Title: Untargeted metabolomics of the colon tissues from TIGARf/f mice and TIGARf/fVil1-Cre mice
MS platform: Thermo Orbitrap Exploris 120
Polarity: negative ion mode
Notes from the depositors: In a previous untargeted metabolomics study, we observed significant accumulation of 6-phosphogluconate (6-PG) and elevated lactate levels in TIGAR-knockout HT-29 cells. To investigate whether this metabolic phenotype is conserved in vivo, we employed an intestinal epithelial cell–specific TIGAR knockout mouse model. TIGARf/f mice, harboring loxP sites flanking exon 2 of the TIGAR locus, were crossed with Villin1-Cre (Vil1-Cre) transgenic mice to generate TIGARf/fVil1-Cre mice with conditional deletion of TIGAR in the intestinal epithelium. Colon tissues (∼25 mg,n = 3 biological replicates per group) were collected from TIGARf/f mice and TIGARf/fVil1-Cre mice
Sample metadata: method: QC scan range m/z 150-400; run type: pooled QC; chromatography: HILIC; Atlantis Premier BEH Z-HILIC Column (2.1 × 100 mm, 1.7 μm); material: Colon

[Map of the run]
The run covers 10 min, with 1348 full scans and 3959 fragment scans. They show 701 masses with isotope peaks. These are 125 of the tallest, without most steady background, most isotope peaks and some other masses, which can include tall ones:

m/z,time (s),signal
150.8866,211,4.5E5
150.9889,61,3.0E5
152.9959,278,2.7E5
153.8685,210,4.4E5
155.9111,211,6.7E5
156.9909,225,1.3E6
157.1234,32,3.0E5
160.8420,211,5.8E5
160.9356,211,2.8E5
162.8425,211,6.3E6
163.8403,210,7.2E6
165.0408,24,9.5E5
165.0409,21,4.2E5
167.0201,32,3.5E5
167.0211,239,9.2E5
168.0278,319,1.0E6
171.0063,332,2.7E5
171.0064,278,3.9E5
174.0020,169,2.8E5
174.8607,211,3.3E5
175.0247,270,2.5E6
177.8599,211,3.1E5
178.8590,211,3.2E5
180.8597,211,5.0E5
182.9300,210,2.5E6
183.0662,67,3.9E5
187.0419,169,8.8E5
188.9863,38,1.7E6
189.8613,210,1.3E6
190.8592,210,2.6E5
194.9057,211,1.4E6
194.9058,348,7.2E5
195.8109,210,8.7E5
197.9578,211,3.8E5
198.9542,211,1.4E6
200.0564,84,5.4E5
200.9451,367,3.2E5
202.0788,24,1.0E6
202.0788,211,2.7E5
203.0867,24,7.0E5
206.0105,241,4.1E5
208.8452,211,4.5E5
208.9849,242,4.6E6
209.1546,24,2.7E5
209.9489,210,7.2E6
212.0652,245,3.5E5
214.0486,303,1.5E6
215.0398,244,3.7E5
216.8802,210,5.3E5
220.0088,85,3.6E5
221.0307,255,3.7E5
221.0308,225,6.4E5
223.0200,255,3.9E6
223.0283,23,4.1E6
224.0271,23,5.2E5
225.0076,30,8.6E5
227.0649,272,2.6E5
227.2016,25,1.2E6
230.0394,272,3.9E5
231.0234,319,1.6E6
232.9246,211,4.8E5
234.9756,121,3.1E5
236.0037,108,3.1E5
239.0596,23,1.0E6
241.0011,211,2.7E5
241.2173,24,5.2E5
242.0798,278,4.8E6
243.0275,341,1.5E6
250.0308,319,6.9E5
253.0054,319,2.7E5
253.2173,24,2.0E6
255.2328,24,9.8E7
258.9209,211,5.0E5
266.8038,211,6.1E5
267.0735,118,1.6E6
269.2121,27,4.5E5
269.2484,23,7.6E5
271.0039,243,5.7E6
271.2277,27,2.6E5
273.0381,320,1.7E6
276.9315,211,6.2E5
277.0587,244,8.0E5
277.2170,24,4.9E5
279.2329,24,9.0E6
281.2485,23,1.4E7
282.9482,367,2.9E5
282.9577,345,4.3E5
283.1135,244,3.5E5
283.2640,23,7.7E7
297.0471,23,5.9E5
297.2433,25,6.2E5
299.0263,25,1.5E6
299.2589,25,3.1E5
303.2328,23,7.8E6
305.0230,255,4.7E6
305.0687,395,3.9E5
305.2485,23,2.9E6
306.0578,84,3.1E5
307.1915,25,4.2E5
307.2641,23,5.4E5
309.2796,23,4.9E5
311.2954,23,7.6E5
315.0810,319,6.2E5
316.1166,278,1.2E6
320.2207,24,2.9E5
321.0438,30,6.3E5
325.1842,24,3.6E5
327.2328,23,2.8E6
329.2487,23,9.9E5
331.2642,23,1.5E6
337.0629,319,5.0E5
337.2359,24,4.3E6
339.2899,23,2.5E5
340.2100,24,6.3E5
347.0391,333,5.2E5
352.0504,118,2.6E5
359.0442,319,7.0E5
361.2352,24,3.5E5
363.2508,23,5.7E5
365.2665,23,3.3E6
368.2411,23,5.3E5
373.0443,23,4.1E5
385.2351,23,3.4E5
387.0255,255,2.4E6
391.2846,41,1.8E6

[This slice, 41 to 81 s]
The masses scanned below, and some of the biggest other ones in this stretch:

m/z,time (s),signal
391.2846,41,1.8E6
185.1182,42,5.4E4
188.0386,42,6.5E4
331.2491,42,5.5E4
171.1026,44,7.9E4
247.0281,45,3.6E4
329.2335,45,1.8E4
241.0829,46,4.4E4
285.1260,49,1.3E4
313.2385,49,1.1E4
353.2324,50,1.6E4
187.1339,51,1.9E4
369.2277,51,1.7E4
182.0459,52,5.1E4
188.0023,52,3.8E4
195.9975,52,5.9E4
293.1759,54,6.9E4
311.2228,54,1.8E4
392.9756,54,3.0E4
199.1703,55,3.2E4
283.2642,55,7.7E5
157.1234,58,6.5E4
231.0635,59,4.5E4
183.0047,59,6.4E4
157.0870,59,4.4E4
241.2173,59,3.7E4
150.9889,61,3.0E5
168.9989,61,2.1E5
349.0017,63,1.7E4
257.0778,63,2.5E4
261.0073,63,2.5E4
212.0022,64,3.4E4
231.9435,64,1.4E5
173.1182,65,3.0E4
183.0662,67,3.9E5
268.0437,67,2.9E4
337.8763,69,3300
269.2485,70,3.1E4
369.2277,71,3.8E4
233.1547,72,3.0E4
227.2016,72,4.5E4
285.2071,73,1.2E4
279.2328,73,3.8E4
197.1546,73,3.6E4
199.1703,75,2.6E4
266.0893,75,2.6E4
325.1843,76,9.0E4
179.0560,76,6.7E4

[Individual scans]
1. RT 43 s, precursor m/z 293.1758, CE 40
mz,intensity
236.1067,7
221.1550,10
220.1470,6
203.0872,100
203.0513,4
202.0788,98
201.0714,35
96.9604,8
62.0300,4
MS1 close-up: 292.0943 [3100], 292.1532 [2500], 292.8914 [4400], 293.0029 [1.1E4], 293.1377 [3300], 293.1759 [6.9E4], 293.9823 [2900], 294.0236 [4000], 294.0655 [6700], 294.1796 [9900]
Tentative composition C17H25O4-. Much of the strong signal is not assigned to this ion.

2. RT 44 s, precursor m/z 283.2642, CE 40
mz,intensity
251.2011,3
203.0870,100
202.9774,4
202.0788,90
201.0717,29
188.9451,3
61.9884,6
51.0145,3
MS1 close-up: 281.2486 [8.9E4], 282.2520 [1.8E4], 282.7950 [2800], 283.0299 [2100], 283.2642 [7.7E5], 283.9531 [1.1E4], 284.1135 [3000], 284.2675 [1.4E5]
Ion formula C18H35O2-; adduct and structure open. Much of the strong signal is not assigned to this ion.

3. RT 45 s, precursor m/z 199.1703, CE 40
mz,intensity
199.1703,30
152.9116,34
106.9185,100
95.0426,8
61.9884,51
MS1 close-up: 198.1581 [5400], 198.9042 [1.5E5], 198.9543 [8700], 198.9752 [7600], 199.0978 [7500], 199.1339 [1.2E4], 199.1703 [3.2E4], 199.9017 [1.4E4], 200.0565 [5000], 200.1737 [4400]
Tentative composition C12H23O2-. Much of the strong signal is not assigned to this ion. The spectrum may be mixed.

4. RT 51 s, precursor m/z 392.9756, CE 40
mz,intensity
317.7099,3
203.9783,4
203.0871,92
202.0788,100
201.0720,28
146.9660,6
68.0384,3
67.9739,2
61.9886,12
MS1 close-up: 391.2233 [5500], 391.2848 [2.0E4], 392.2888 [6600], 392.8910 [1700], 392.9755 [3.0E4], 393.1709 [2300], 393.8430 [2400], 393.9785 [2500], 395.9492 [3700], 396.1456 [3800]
Formula candidates: C18H11Cl2O4S- 0.14. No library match.

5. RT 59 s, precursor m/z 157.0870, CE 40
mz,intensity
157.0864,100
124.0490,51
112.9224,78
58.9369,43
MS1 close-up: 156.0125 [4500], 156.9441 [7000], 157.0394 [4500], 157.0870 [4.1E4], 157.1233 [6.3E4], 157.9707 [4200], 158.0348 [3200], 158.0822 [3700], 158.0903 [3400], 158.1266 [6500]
Ion formula C8H13O3-; adduct and structure open. The spectrum may be mixed.

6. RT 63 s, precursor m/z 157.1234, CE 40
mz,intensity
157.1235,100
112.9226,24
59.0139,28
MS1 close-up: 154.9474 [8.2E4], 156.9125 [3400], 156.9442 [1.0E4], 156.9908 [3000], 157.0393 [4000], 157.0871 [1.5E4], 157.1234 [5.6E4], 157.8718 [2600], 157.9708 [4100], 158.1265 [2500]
Likely formula C9H18O2 ([M-H]-, ion C9H17O2-). Confidence 0.98.
Candidates for C9H18O2 [M-H]-, with the chance of each: 0.04 3-ethyl-3,4-dimethylpentanoic acid, CCC(C)(CC(=O)O)C(C)C; 0.04 3,5,5-trimethyl-hexanoic acid, CC(CC(=O)O)CC(C)(C)C; 0.04 Heptyl acetate, CCCCCCCOC(C)=O; 0.88 none of these
Fragment ions: 157.1235 precursor; 59.0139 C2H3O2- loss of C7H14

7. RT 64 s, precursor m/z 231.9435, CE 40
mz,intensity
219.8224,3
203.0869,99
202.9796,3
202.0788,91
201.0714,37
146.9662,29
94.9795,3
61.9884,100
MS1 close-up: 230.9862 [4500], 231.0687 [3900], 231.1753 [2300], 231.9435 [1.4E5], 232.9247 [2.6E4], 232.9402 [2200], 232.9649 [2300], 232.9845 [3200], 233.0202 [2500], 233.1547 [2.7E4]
Probably not a sample metabolite as such: salt cluster ion, N3O9Na2-. A better scan would help confirm this. Confidence 0.95.

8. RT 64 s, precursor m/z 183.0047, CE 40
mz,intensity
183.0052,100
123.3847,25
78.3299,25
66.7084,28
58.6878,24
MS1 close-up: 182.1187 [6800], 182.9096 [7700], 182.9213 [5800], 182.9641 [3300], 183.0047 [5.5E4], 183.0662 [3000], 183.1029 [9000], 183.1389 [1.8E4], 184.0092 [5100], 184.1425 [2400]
Ion formula C6H3N2O5-; adduct and structure open. A better scan would help confirm this.

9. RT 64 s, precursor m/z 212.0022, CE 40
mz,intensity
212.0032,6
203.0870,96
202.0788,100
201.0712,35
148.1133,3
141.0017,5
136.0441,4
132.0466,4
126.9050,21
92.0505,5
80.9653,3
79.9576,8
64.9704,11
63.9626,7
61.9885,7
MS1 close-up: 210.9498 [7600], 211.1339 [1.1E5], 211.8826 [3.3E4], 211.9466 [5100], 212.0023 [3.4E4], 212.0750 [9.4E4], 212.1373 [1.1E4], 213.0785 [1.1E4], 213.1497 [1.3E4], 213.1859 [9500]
Tentative composition C8H6NO4S-. The call may need more than this one scan. Much of the strong signal is not assigned to this ion. The spectrum may be mixed.

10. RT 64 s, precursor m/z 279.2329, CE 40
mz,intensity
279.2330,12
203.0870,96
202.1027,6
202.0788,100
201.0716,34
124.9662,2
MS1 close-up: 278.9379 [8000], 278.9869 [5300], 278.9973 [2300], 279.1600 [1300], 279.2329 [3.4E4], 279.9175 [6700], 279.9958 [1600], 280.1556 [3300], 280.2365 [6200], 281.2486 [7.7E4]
Tentative composition C18H31O2-. Much of the strong signal is not assigned to this ion.

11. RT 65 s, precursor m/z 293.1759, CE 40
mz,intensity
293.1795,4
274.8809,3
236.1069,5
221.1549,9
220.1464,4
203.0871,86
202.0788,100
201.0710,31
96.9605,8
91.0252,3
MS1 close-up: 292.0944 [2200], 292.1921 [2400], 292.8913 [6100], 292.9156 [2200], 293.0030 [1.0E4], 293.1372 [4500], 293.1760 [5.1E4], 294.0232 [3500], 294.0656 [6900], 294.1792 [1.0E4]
Tentative composition C17H25O4-. Much of the strong signal is not assigned to this ion.

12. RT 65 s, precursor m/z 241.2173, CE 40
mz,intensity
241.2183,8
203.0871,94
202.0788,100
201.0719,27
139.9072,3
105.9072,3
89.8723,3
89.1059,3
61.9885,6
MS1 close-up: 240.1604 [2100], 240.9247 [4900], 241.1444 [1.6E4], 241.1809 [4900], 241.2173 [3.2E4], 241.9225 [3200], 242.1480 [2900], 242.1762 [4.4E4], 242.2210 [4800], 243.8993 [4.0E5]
Ion formula C15H29O2-; adduct and structure open. Much of the strong signal is not assigned to this ion.

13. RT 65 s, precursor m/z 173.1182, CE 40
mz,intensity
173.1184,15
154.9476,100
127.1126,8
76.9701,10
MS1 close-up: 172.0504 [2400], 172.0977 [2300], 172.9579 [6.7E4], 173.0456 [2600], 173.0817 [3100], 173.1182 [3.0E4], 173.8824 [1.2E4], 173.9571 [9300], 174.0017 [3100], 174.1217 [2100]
Tentative composition C9H17O3-. Much of the strong signal is not assigned to this ion. The spectrum may be mixed.

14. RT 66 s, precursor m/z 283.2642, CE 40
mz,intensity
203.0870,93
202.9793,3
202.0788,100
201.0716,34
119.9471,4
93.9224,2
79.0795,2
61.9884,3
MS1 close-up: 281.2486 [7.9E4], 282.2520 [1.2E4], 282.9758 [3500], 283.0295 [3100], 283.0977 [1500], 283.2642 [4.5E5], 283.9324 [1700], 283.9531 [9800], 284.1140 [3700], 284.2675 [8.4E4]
Ion formula C18H35O2-; adduct and structure open. Much of the strong signal is not assigned to this ion.

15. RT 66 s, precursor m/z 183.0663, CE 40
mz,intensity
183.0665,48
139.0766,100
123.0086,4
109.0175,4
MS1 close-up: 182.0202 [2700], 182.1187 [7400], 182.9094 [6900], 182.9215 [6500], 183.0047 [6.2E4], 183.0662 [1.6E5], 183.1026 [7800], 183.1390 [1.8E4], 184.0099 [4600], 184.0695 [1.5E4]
Likely formula C9H12O4 ([M-H]-, ion C9H11O4-). Confidence 0.90.
Fragment ions: 183.0665 precursor; 139.0766 C8H11O2- loss of CO2

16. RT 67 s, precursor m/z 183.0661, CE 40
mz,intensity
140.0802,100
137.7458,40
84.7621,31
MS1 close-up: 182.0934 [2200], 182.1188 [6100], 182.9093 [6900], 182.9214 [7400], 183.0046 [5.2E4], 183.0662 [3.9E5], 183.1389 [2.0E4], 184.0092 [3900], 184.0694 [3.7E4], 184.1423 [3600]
Ion formula C9H11O4-; adduct and structure open. A better scan would help confirm this. Much of the strong signal is not assigned to this ion.

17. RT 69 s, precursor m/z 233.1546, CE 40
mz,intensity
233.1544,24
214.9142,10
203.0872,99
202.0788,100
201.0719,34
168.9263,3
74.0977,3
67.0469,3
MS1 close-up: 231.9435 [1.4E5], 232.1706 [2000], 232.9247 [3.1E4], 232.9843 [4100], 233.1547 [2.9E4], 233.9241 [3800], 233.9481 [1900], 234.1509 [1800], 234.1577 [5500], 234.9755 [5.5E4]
Tentative composition C15H21O2-. Much of the strong signal is not assigned to this ion. The spectrum may be mixed.

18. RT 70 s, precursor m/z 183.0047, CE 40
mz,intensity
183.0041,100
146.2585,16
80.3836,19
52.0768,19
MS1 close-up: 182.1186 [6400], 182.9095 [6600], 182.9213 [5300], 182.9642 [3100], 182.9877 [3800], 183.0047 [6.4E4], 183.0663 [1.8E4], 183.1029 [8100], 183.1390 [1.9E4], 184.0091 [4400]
Ion formula C6H3N2O5-; adduct and structure open. A better scan would help confirm this. The spectrum may be mixed.

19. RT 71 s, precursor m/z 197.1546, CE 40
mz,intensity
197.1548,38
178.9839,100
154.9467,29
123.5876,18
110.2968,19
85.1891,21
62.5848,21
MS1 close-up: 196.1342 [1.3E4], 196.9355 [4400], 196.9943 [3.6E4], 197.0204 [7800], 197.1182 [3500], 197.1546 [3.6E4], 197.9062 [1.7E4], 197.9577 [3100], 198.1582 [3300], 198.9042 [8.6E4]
Tentative composition C12H21O2-. Much of the strong signal is not assigned to this ion. The spectrum may be mixed.

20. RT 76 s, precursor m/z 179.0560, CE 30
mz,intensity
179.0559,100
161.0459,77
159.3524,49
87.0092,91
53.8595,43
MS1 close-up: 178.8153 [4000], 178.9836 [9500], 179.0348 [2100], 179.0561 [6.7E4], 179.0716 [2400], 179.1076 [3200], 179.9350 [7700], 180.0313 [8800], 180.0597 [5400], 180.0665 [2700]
Likely formula C6H12O6 ([M-H]-, ion C6H11O6-). A better scan would help confirm this. Confidence 0.78.
Candidates for C6H12O6 [M-H]-, with the chance of each: 0.31 myo-Inositol, OC1C(O)C(O)C(O)C(O)C1O; 0.03 3-deoxy-arabino-hexonic acid, O=C(O)C(O)CC(O)C(O)CO; 0.66 none of these
Fragment ions: 179.0559 precursor; 161.0459 C6H9O5- loss of H2O; 87.0092 C3H3O3- loss of C3H8O3

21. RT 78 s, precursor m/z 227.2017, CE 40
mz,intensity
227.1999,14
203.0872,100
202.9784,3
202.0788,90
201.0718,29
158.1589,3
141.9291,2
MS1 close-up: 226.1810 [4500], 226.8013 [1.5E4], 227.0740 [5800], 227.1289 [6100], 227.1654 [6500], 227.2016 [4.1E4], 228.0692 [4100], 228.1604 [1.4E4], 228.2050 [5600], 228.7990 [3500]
Ion formula C14H27O2-; adduct and structure open. Much of the strong signal is not assigned to this ion.

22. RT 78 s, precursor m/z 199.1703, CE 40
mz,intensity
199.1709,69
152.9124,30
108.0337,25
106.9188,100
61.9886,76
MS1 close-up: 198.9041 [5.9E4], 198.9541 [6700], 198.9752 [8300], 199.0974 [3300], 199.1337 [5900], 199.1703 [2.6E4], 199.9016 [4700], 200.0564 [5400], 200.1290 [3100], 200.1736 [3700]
Tentative composition C12H23O2-. Much of the strong signal is not assigned to this ion. The spectrum may be mixed.

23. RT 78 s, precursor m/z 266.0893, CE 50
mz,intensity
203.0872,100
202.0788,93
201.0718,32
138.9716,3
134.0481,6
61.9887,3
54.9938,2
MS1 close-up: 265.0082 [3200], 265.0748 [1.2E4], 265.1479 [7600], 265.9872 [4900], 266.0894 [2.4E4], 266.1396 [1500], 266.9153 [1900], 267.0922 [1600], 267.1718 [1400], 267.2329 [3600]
Tentative composition C10H12N5O4-. Much of the strong signal is not assigned to this ion.

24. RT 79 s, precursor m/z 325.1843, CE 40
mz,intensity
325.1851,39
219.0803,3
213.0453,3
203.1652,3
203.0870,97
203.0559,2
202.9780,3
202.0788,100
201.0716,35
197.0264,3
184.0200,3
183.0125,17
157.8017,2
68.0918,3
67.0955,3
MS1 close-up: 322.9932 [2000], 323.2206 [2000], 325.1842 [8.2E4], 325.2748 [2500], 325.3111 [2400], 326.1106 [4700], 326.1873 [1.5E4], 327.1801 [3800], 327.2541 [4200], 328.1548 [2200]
Tentative composition C18H29O3S-. The call may need more than this one scan. Much of the strong signal is not assigned to this ion.

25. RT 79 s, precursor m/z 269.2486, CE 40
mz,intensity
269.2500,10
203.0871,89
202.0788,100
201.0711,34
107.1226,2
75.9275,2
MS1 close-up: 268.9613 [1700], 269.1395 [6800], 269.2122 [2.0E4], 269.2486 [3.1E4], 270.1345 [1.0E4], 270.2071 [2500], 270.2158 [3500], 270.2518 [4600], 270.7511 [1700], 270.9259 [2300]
Tentative composition C17H33O2-. Much of the strong signal is not assigned to this ion. The spectrum may be mixed.

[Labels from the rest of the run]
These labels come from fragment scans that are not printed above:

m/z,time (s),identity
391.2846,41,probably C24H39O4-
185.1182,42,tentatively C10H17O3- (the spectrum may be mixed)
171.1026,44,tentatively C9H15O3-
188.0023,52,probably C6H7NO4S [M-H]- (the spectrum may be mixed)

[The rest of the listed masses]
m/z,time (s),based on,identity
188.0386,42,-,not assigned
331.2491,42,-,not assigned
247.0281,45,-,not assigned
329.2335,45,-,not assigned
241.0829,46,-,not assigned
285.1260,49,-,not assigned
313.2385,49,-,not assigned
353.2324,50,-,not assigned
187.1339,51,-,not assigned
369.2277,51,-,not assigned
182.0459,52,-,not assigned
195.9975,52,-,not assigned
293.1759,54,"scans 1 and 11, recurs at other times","tentatively C17H25O4- (the spectrum may be mixed) (perhaps background, or a peak's tail)"
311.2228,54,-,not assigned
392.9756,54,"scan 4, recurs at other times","not assigned (perhaps background, or a peak's tail)"
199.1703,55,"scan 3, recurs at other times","tentatively C12H23O2- (the spectrum may be mixed) (perhaps background, or a peak's tail)"
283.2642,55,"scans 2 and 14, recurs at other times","probably C18H35O2- (the spectrum may be mixed) (perhaps background, or a peak's tail)"
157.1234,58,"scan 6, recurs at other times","probably C9H18O2 [M-H]- (perhaps background, or a peak's tail)"
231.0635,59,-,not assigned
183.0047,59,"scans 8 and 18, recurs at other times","probably C6H3N2O5- (perhaps background, or a peak's tail)"
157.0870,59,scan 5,probably C8H13O3- (the spectrum may be mixed)
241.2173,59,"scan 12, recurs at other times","probably C15H29O2- (the spectrum may be mixed) (perhaps background, or a peak's tail)"
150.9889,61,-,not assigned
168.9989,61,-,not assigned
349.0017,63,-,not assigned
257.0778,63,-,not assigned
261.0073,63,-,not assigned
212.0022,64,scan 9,tentatively C8H6NO4S- (the spectrum may be mixed)
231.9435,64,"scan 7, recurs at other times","probably a salt cluster ion (perhaps background, or a peak's tail)"
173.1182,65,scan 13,tentatively C9H17O3- (the spectrum may be mixed)
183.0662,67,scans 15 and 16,probably C9H12O4 [M-H]-
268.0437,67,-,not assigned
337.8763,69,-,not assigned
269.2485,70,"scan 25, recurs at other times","tentatively C17H33O2- (the spectrum may be mixed) (perhaps background, or a peak's tail)"
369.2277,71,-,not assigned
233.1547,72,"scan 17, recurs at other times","tentatively C15H21O2- (the spectrum may be mixed) (perhaps background, or a peak's tail)"
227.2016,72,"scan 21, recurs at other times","probably C14H27O2- (the spectrum may be mixed) (perhaps background, or a peak's tail)"
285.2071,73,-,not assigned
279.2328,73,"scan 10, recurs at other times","tentatively C18H31O2- (the spectrum may be mixed) (perhaps background, or a peak's tail)"
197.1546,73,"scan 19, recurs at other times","tentatively C12H21O2- (the spectrum may be mixed) (perhaps background, or a peak's tail)"
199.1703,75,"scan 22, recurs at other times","tentatively C12H23O2- (the spectrum may be mixed) (perhaps background, or a peak's tail)"
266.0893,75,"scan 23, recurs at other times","tentatively C10H12N5O4- (the spectrum may be mixed) (perhaps background, or a peak's tail)"
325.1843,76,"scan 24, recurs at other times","tentatively C18H29O3S- (the spectrum may be mixed) (perhaps background, or a peak's tail)"
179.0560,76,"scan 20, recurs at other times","probably C6H12O6 [M-H]- (perhaps background, or a peak's tail)"